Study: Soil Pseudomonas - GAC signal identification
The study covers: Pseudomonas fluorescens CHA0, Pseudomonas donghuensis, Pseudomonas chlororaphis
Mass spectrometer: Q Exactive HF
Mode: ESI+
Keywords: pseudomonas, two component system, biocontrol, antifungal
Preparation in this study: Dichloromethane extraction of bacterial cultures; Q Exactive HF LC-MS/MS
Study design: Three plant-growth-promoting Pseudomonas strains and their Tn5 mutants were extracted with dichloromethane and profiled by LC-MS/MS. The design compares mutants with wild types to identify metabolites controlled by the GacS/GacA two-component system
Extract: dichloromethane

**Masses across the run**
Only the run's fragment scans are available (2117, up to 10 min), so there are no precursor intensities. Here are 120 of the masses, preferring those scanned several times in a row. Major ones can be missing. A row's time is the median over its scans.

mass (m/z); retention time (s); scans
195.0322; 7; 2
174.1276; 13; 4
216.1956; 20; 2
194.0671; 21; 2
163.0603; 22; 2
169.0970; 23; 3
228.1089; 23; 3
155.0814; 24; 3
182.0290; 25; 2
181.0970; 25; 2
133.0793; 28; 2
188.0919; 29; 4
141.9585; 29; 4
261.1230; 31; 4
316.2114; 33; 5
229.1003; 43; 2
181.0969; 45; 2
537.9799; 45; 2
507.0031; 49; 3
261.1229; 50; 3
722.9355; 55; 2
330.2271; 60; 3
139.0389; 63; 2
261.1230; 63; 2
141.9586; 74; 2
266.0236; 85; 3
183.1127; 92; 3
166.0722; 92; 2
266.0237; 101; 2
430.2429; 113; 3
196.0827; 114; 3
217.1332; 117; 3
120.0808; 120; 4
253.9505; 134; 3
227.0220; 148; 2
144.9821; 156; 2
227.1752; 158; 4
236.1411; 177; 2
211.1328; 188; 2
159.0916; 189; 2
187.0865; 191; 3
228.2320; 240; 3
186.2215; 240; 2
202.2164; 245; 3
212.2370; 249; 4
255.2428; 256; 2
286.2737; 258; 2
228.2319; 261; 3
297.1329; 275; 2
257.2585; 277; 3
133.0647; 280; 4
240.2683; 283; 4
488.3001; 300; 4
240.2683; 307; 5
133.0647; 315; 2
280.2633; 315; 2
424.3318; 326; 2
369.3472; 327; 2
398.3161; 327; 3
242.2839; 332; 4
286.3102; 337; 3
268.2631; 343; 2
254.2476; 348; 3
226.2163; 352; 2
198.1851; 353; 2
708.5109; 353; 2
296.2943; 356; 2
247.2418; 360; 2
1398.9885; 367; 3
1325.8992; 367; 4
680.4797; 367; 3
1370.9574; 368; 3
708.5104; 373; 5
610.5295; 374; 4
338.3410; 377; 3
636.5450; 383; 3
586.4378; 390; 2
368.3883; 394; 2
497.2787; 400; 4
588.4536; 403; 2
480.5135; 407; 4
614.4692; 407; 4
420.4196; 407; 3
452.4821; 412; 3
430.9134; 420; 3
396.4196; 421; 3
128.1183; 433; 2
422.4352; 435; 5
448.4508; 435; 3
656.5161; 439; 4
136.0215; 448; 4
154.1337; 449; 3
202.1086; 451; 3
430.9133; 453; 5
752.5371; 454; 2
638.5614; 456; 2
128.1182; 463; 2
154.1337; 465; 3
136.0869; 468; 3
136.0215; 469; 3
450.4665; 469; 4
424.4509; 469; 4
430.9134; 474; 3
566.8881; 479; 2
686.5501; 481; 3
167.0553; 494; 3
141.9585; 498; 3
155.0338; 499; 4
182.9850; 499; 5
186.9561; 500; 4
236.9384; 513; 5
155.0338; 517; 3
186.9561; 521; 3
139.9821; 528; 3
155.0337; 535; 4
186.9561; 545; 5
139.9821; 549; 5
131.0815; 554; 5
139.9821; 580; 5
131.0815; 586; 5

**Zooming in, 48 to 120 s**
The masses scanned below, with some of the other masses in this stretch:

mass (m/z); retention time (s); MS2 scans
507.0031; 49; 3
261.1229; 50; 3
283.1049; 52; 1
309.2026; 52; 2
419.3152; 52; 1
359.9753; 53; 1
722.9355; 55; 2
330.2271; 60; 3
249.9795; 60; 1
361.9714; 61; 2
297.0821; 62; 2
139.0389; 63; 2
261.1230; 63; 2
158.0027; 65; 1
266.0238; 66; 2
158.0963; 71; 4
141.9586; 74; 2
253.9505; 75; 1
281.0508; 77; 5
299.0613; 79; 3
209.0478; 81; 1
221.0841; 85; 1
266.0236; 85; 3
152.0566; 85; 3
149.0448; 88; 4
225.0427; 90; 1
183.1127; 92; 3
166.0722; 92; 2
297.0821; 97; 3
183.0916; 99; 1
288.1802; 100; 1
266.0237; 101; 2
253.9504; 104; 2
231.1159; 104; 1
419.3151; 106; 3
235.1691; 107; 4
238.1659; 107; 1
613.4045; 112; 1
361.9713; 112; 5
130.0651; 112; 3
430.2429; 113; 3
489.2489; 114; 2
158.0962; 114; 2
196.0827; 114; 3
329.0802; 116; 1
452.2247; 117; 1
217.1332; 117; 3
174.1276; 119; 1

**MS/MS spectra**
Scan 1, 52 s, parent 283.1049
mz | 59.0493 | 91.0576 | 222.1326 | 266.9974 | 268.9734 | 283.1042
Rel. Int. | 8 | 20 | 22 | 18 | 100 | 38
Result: Ion formula C14H16N2NaO3+; adduct and structure open. Another ion of the same compound would help confirm this. Much of the strong signal is not assigned to this ion.

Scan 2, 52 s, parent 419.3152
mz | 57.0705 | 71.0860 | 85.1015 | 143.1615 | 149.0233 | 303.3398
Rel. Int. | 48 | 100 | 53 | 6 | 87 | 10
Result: C26H43O4+; most likely C26H42O4 as [M+H]+. No structure assigned. Estimated probability 0.98. Likely class: Benzene and substituted derivatives.
Peak formulas, by exact mass: 149.0233 = C8H5O3+; 85.1015 = C6H13+; 71.0860 = C5H11+; 57.0705 = C4H9+

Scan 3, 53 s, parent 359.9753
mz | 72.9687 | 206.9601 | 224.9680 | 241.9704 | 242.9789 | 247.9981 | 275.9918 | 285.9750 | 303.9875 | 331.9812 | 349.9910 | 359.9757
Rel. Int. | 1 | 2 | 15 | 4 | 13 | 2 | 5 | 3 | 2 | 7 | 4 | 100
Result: Likely inorganic or metal-containing ion. Estimated probability 0.65.

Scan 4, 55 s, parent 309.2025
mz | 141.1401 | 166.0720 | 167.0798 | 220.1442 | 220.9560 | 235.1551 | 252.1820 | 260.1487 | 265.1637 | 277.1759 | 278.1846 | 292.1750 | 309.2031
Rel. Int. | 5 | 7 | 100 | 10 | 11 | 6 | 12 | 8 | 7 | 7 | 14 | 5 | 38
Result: Small ions: 166.0720 C6H8N5O+. Tentative formulas, best first: C14H25N6O2+, score 0.36. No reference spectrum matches.

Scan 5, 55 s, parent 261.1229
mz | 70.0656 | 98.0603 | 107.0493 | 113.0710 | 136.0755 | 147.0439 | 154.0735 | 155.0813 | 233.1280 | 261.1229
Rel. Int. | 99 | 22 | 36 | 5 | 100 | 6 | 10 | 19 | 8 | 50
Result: cyclo(tyrosyl-prolyl), C14H16N2O3, [M+H]+, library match (level 2). SMILES O=C1C(Cc2ccc(O)cc2)N=C(O)C2CCCN12 Stereochemistry is not determined. Belongs to Organic acids and derivatives > Carboxylic acids and derivatives.
Peak formulas, by exact mass: 261.1229 = C14H17N2O3+ precursor; 233.1280 = C13H17N2O2+ (loss of CO); 155.0813 = C7H11N2O2+ (*C1N=C(O)C2CCCN2C1=O); 154.0735 = C7H10N2O2+•; 147.0439 = C9H7O2+; 136.0755 = C8H10NO+ tyrosine immonium; 113.0710 = C5H9N2O+; 107.0493 = C7H7O+ hydroxybenzyl; 98.0603 = C5H8NO+; 70.0656 = C4H8N+ pyrrolinium (proline/pyrrolidine immonium)

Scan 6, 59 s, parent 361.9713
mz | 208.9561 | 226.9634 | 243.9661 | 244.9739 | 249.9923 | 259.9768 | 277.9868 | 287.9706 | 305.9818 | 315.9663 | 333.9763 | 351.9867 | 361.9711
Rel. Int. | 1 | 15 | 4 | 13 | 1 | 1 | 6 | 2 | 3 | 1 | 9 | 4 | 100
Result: Likely inorganic or metal-containing ion. Estimated probability 0.80.

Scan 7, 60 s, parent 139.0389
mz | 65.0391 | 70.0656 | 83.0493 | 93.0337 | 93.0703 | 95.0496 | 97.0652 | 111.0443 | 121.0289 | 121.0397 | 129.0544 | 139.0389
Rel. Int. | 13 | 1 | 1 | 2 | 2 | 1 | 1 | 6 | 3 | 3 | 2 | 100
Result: Losses from the precursor: H2O to 121.0289, CO to 111.0443, CH2O2 to 93.0337, C2H2O3 to 65.0391. Small ions: 111.0443 C6H7O2+, 95.0496 C6H7O+, 93.0337 C6H5O+, 83.0493 C5H7O+. No formula scored well. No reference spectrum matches.

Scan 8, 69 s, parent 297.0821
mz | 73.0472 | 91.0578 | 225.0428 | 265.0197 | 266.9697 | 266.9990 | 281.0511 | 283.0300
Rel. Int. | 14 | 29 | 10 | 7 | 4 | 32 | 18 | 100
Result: Reads as iron adduct ion (FeC10H25O4S+). Estimated probability 0.68.

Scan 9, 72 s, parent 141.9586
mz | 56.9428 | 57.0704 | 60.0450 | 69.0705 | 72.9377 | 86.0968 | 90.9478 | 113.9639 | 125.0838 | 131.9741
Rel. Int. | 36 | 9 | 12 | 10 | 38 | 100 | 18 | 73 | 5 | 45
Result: Likely inorganic or metal-containing ion. Estimated probability 0.80.

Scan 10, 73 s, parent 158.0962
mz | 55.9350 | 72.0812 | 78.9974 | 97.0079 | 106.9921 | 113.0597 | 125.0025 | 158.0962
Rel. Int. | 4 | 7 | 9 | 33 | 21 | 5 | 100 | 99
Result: No formula scored well. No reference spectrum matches.

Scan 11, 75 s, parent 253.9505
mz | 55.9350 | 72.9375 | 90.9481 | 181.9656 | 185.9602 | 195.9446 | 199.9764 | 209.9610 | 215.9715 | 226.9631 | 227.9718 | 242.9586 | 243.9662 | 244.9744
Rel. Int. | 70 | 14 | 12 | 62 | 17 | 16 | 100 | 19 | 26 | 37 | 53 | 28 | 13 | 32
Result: Likely inorganic or metal-containing ion. Estimated probability 0.80.

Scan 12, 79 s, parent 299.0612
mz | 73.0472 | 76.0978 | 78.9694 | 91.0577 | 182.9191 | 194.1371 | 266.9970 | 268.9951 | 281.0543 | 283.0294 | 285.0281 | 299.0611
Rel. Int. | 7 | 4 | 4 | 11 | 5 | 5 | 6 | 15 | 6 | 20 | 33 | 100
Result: Likely metal adduct ion. Estimated probability 0.52.

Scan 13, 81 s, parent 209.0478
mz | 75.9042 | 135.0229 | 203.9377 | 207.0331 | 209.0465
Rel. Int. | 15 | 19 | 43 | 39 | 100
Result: Likely inorganic or metal-containing ion. A better scan would help confirm this. Estimated probability 0.78.

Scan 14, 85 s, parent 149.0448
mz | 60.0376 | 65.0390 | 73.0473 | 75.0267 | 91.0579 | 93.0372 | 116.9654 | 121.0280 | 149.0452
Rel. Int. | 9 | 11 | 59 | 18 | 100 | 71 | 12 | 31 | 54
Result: Small ions: 121.0280 C7H5O2+. No formula scored well. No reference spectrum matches.

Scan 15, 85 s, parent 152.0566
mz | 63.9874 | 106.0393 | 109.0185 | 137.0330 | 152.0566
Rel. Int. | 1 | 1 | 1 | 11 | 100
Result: Ion formula C5H6N5O+; adduct and structure open. Estimated probability 0.96.

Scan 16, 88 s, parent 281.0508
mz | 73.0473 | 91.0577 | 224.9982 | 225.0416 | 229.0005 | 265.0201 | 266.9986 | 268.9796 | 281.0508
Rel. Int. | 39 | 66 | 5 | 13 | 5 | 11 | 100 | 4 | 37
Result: Likely siloxane background ion. Estimated probability 0.95.

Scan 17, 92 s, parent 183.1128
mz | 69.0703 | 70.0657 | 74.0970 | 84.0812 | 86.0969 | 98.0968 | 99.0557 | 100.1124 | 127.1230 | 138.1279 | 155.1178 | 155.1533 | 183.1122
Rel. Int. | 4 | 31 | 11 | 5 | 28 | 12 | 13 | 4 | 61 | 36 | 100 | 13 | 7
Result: Ion formula C9H15N2O2+; adduct and structure open. Estimated probability 0.97. Likely class: Carboxylic acids and derivatives.
Peak formulas, by exact mass: 183.1122 = C9H15N2O2+ precursor; 155.1178 = C8H15N2O+ (loss of CO); 127.1230 = C7H15N2+ (loss of C2O2); 100.1124 = C6H14N+ (loss of C3HNO2); 99.0557 = C4H7N2O+ (loss of C5H8O); 98.0968 = C6H12N+ (loss of C3H3NO2); 86.0969 = C5H12N+ (loss of C4H3NO2); 84.0812 = C5H10N+ (loss of C4H5NO2); 74.0970 = C4H12N+; 70.0657 = C4H8N+; 69.0703 = C5H9+
Ranked candidates for C9H14N2O2 [M+H]+: Cyclo(dehydroala-Leu), C=C1NC(=O)C(CC(C)C)NC1=O, p=0.22; Cyclo-(dehydroAla-Ile), C=C1NC(=O)C(C(C)CC)NC1=O, p=0.04; none of these, p=0.74

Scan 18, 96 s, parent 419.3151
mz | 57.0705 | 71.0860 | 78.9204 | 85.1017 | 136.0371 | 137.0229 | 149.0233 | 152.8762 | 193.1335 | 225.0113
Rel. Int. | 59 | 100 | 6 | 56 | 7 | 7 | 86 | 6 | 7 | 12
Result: C26H43O4+; most likely C26H42O4 as [M+H]+. No structure assigned. Estimated probability 0.96. Likely class: Benzene and substituted derivatives.
Peak formulas, by exact mass: 149.0233 = C8H5O3+; 137.0229 = C7H5O3+; 85.1017 = C6H13+; 71.0860 = C5H11+; 57.0705 = C4H9+

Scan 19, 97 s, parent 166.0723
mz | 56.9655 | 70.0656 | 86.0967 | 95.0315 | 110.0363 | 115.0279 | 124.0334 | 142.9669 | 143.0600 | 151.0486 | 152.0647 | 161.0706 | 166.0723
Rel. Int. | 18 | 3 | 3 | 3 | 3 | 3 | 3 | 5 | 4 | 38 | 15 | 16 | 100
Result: Best ion formula, uncertain: C6H8N5O+.

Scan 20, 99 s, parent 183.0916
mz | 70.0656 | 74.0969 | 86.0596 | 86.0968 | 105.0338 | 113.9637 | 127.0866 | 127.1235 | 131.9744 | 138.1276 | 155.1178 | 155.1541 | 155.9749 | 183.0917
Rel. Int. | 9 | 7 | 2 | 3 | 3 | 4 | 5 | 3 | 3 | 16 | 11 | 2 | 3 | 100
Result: Small ions: 86.0968 C5H12N+, 74.0969 C4H12N+. Commonly read as 86.0968 (leucine or isoleucine immonium), though other structures fit. No formula scored well. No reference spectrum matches.

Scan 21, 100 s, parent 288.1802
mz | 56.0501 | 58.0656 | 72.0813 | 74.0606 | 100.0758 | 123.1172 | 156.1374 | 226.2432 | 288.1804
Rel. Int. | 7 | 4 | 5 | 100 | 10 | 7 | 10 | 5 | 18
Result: C14H26NO5+; most likely C14H25NO5 as [M+H]+. No structure assigned. Estimated probability 0.99.
Peak formulas, by exact mass: 288.1804 = C14H26NO5+ precursor; 123.1172 = C9H15+; 100.0758 = C5H10NO+; 74.0606 = C3H8NO+; 72.0813 = C4H10N+; 58.0656 = C3H8N+; 56.0501 = C3H6N+
Ranked candidates for C14H25NO5 [M+H]+: COC(=O)CCC(=O)OC1CC(C)(C)N(O)C(C)(C)C1, p=0.16; CC1(C)CC(OC(=O)CCCC(=O)O)CC(C)(C)N1O (in silico), p=0.11; CC(CC(=O)O)C(=O)OC1CC(C)(C)N(O)C(C)(C)C1, p=0.04; none of these, p=0.69

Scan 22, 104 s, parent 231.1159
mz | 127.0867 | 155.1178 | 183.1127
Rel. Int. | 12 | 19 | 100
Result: Ion formula C10H19N2O2S+; adduct and structure open. Estimated probability 1.00. Likely class: Carboximidic acids and derivatives.
Peak formulas, by exact mass: 183.1127 = C9H15N2O2+ (loss of CH4S); 155.1178 = C8H15N2O+ (loss of C2H4OS); 127.0867 = C6H11N2O+

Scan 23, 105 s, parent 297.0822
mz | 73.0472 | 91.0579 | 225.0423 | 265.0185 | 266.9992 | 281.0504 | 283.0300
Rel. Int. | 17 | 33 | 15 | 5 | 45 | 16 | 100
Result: Reads as iron adduct ion (FeC10H25O4S+). Estimated probability 0.68.

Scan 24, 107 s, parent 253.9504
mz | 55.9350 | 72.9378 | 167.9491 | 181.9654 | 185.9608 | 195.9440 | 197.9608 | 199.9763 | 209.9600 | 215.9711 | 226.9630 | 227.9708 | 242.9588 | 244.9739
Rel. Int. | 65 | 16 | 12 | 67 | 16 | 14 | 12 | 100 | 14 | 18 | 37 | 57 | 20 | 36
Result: Likely inorganic or metal-containing ion. Estimated probability 0.80.

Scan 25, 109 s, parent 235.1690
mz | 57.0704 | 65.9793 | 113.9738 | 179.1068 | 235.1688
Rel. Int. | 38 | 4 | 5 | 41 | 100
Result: Tentatively 3,5-Ditert-butyl-4-hydroxybenzaldehyde, CC(C)(C)c1cc(C=O)cc(C(C)(C)C)c1O or a related isomer (C15H22O2, [M+H]+). Estimated probability 0.52.
Peak formulas, by exact mass: 235.1688 = C15H23O2+ precursor; 179.1068 = C11H15O2+ (loss of C4H8); 57.0704 = C4H9+
Ranked candidates for C15H22O2 [M+H]+: 3,5-Ditert-butyl-4-hydroxybenzaldehyde, CC(C)(C)c1cc(C=O)cc(C(C)(C)C)c1O, p=0.42; 3,5-Di-tert-butylsalicylaldehyde, CC(C)(C)c1cc(C=O)c(O)c(C(C)(C)C)c1, p=0.08; none of these, p=0.50

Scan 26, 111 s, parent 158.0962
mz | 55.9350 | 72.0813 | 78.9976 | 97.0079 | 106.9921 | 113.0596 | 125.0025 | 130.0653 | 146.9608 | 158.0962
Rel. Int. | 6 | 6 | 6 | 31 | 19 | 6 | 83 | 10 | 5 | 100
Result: Losses from the precursor: C2H4 to 130.0653. Small ions: 130.0653 C9H8N+. No formula scored well. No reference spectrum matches.

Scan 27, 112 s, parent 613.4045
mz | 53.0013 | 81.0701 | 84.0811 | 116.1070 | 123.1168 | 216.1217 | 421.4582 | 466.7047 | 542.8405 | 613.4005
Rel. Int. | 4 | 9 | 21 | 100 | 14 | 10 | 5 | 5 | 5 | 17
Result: C32H57N2O9+; most likely C32H56N2O9 as [M+H]+. No structure assigned. Estimated probability 0.75.
Peak formulas, by exact mass: 613.4005 = C32H57N2O9+ precursor; 123.1168 = C9H15+; 116.1070 = C6H14NO+; 84.0811 = C5H10N+; 81.0701 = C6H9+; 53.0013 = C3HO+

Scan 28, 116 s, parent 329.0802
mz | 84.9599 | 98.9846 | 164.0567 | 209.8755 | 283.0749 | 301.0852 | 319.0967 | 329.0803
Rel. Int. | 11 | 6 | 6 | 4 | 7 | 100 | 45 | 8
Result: Best ion formula, uncertain: C21H13O4+. Estimated probability 0.63.
Peak formulas, by exact mass: 329.0803 = C21H13O4+ precursor; 301.0852 = C20H13O3+ (loss of CO); 283.0749 = C20H11O2+ (loss of CH2O2)

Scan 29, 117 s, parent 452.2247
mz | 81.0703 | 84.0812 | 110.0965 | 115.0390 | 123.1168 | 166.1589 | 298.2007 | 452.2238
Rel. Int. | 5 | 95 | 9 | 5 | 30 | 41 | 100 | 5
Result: Tentatively COC(=O)CCC(=O)OCCN1C(C)(C)CC(OC(=O)CCC(=O)OC)CC1(C)C or a related isomer (C21H35NO8, [M+Na]+). Estimated probability 0.51.
Peak formulas, by exact mass: 452.2238 = C21H35NNaO8+ precursor; 298.2007 = C16H28NO4+; 166.1589 = C11H20N+; 123.1168 = C9H15+; 115.0390 = C5H7O3+; 110.0965 = C7H12N+; 84.0812 = C5H10N+; 81.0703 = C6H9+
Ranked candidates for C21H35NO8 [M+Na]+: COC(=O)CCC(=O)OCCN1C(C)(C)CC(OC(=O)CCC(=O)OC)CC1(C)C, p=0.38; none of these, p=0.62

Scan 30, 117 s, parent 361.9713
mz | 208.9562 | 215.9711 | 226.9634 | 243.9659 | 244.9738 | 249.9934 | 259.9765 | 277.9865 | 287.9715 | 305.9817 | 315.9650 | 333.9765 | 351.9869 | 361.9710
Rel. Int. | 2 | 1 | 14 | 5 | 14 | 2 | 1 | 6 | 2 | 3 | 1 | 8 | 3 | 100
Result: Likely inorganic or metal-containing ion. Estimated probability 0.80.

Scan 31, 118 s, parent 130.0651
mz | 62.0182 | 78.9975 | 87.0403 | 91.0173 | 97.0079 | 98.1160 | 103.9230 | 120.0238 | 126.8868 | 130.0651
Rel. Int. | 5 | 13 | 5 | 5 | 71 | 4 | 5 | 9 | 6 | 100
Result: Ion formula C9H8N+; adduct and structure open. A better scan would help confirm this.

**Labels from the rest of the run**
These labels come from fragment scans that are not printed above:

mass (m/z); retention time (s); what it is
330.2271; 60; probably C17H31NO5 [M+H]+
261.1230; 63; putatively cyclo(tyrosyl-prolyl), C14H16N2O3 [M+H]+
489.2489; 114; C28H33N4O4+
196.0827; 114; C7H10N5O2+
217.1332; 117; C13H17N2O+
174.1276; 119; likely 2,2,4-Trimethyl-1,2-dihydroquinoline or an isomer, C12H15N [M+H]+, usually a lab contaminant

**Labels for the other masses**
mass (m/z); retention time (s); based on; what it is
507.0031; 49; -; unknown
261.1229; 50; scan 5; putatively cyclo(tyrosyl-prolyl), C14H16N2O3 [M+H]+
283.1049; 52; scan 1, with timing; probably [M+Na]+ of the molecule that gives 261.1229 (putatively cyclo(tyrosyl-prolyl))
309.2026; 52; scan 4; unknown
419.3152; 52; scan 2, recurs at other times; probably C26H42O4 [M+H]+ (perhaps background, or a peak's tail)
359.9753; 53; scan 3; probably an inorganic or metal-containing ion
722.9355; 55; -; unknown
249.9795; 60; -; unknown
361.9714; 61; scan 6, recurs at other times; probably an inorganic or metal-containing ion (perhaps background, or a peak's tail)
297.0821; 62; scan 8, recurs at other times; probably an iron adduct ion (perhaps background, or a peak's tail)
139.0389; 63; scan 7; unknown
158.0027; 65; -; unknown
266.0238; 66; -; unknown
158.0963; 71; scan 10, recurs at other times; unknown (perhaps background, or a peak's tail)
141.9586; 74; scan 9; probably an inorganic or metal-containing ion
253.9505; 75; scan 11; probably an inorganic or metal-containing ion
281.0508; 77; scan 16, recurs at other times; probably a siloxane background ion (perhaps background, or a peak's tail)
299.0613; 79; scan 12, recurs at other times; probably a metal adduct ion (perhaps background, or a peak's tail)
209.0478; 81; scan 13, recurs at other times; probably an inorganic or metal-containing ion (perhaps background, or a peak's tail)
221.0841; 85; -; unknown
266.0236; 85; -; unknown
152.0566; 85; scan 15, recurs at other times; C5H6N5O+ (perhaps background, or a peak's tail)
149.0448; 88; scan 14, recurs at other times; unknown (perhaps background, or a peak's tail)
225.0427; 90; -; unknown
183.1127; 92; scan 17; C9H15N2O2+
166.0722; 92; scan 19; tentatively C6H8N5O+
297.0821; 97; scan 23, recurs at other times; probably an iron adduct ion (perhaps background, or a peak's tail)
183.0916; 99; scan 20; unknown
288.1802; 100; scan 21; probably C14H25NO5 [M+H]+
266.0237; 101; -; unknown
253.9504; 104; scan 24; probably an inorganic or metal-containing ion
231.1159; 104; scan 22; C10H19N2O2S+
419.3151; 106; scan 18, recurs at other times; probably C26H42O4 [M+H]+ (perhaps background, or a peak's tail)
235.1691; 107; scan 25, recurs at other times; tentatively 3,5-Ditert-butyl-4-hydroxybenzaldehyde or an isomer, C15H22O2 [M+H]+, usually a lab contaminant (perhaps background, or a peak's tail)
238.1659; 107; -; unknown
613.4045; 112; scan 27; probably C32H56N2O9 [M+H]+
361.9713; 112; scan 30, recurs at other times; probably an inorganic or metal-containing ion (perhaps background, or a peak's tail)
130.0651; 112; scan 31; probably C9H8N+
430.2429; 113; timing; probably [M+H]+ of the molecule that gives 452.2247 (C21H35NO8), usually a lab contaminant
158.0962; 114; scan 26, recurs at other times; unknown (perhaps background, or a peak's tail)
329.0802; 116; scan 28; tentatively C21H13O4+
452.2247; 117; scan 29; tentatively COC(=O)CCC(=O)OCCN1C(C)(C)CC(OC(=O)CCC(=O)OC)CC1(C)C or an isomer, C21H35NO8 [M+Na]+, usually a lab contaminant

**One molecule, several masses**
- At 50 s, 2 masses probably come from one molecule, putatively cyclo(tyrosyl-prolyl) (C14H16N2O3): 261.1229 [M+H]+ and 283.1049 [M+Na]+.
- At 117 s, 2 masses probably come from one molecule, tentatively COC(=O)CCC(=O)OCCN1C(C)(C)CC(OC(=O)CCC(=O)OC)CC1(C)C or an isomer (C21H35NO8), usually a lab contaminant: 452.2247 [M+Na]+ and 430.2429 [M+H]+.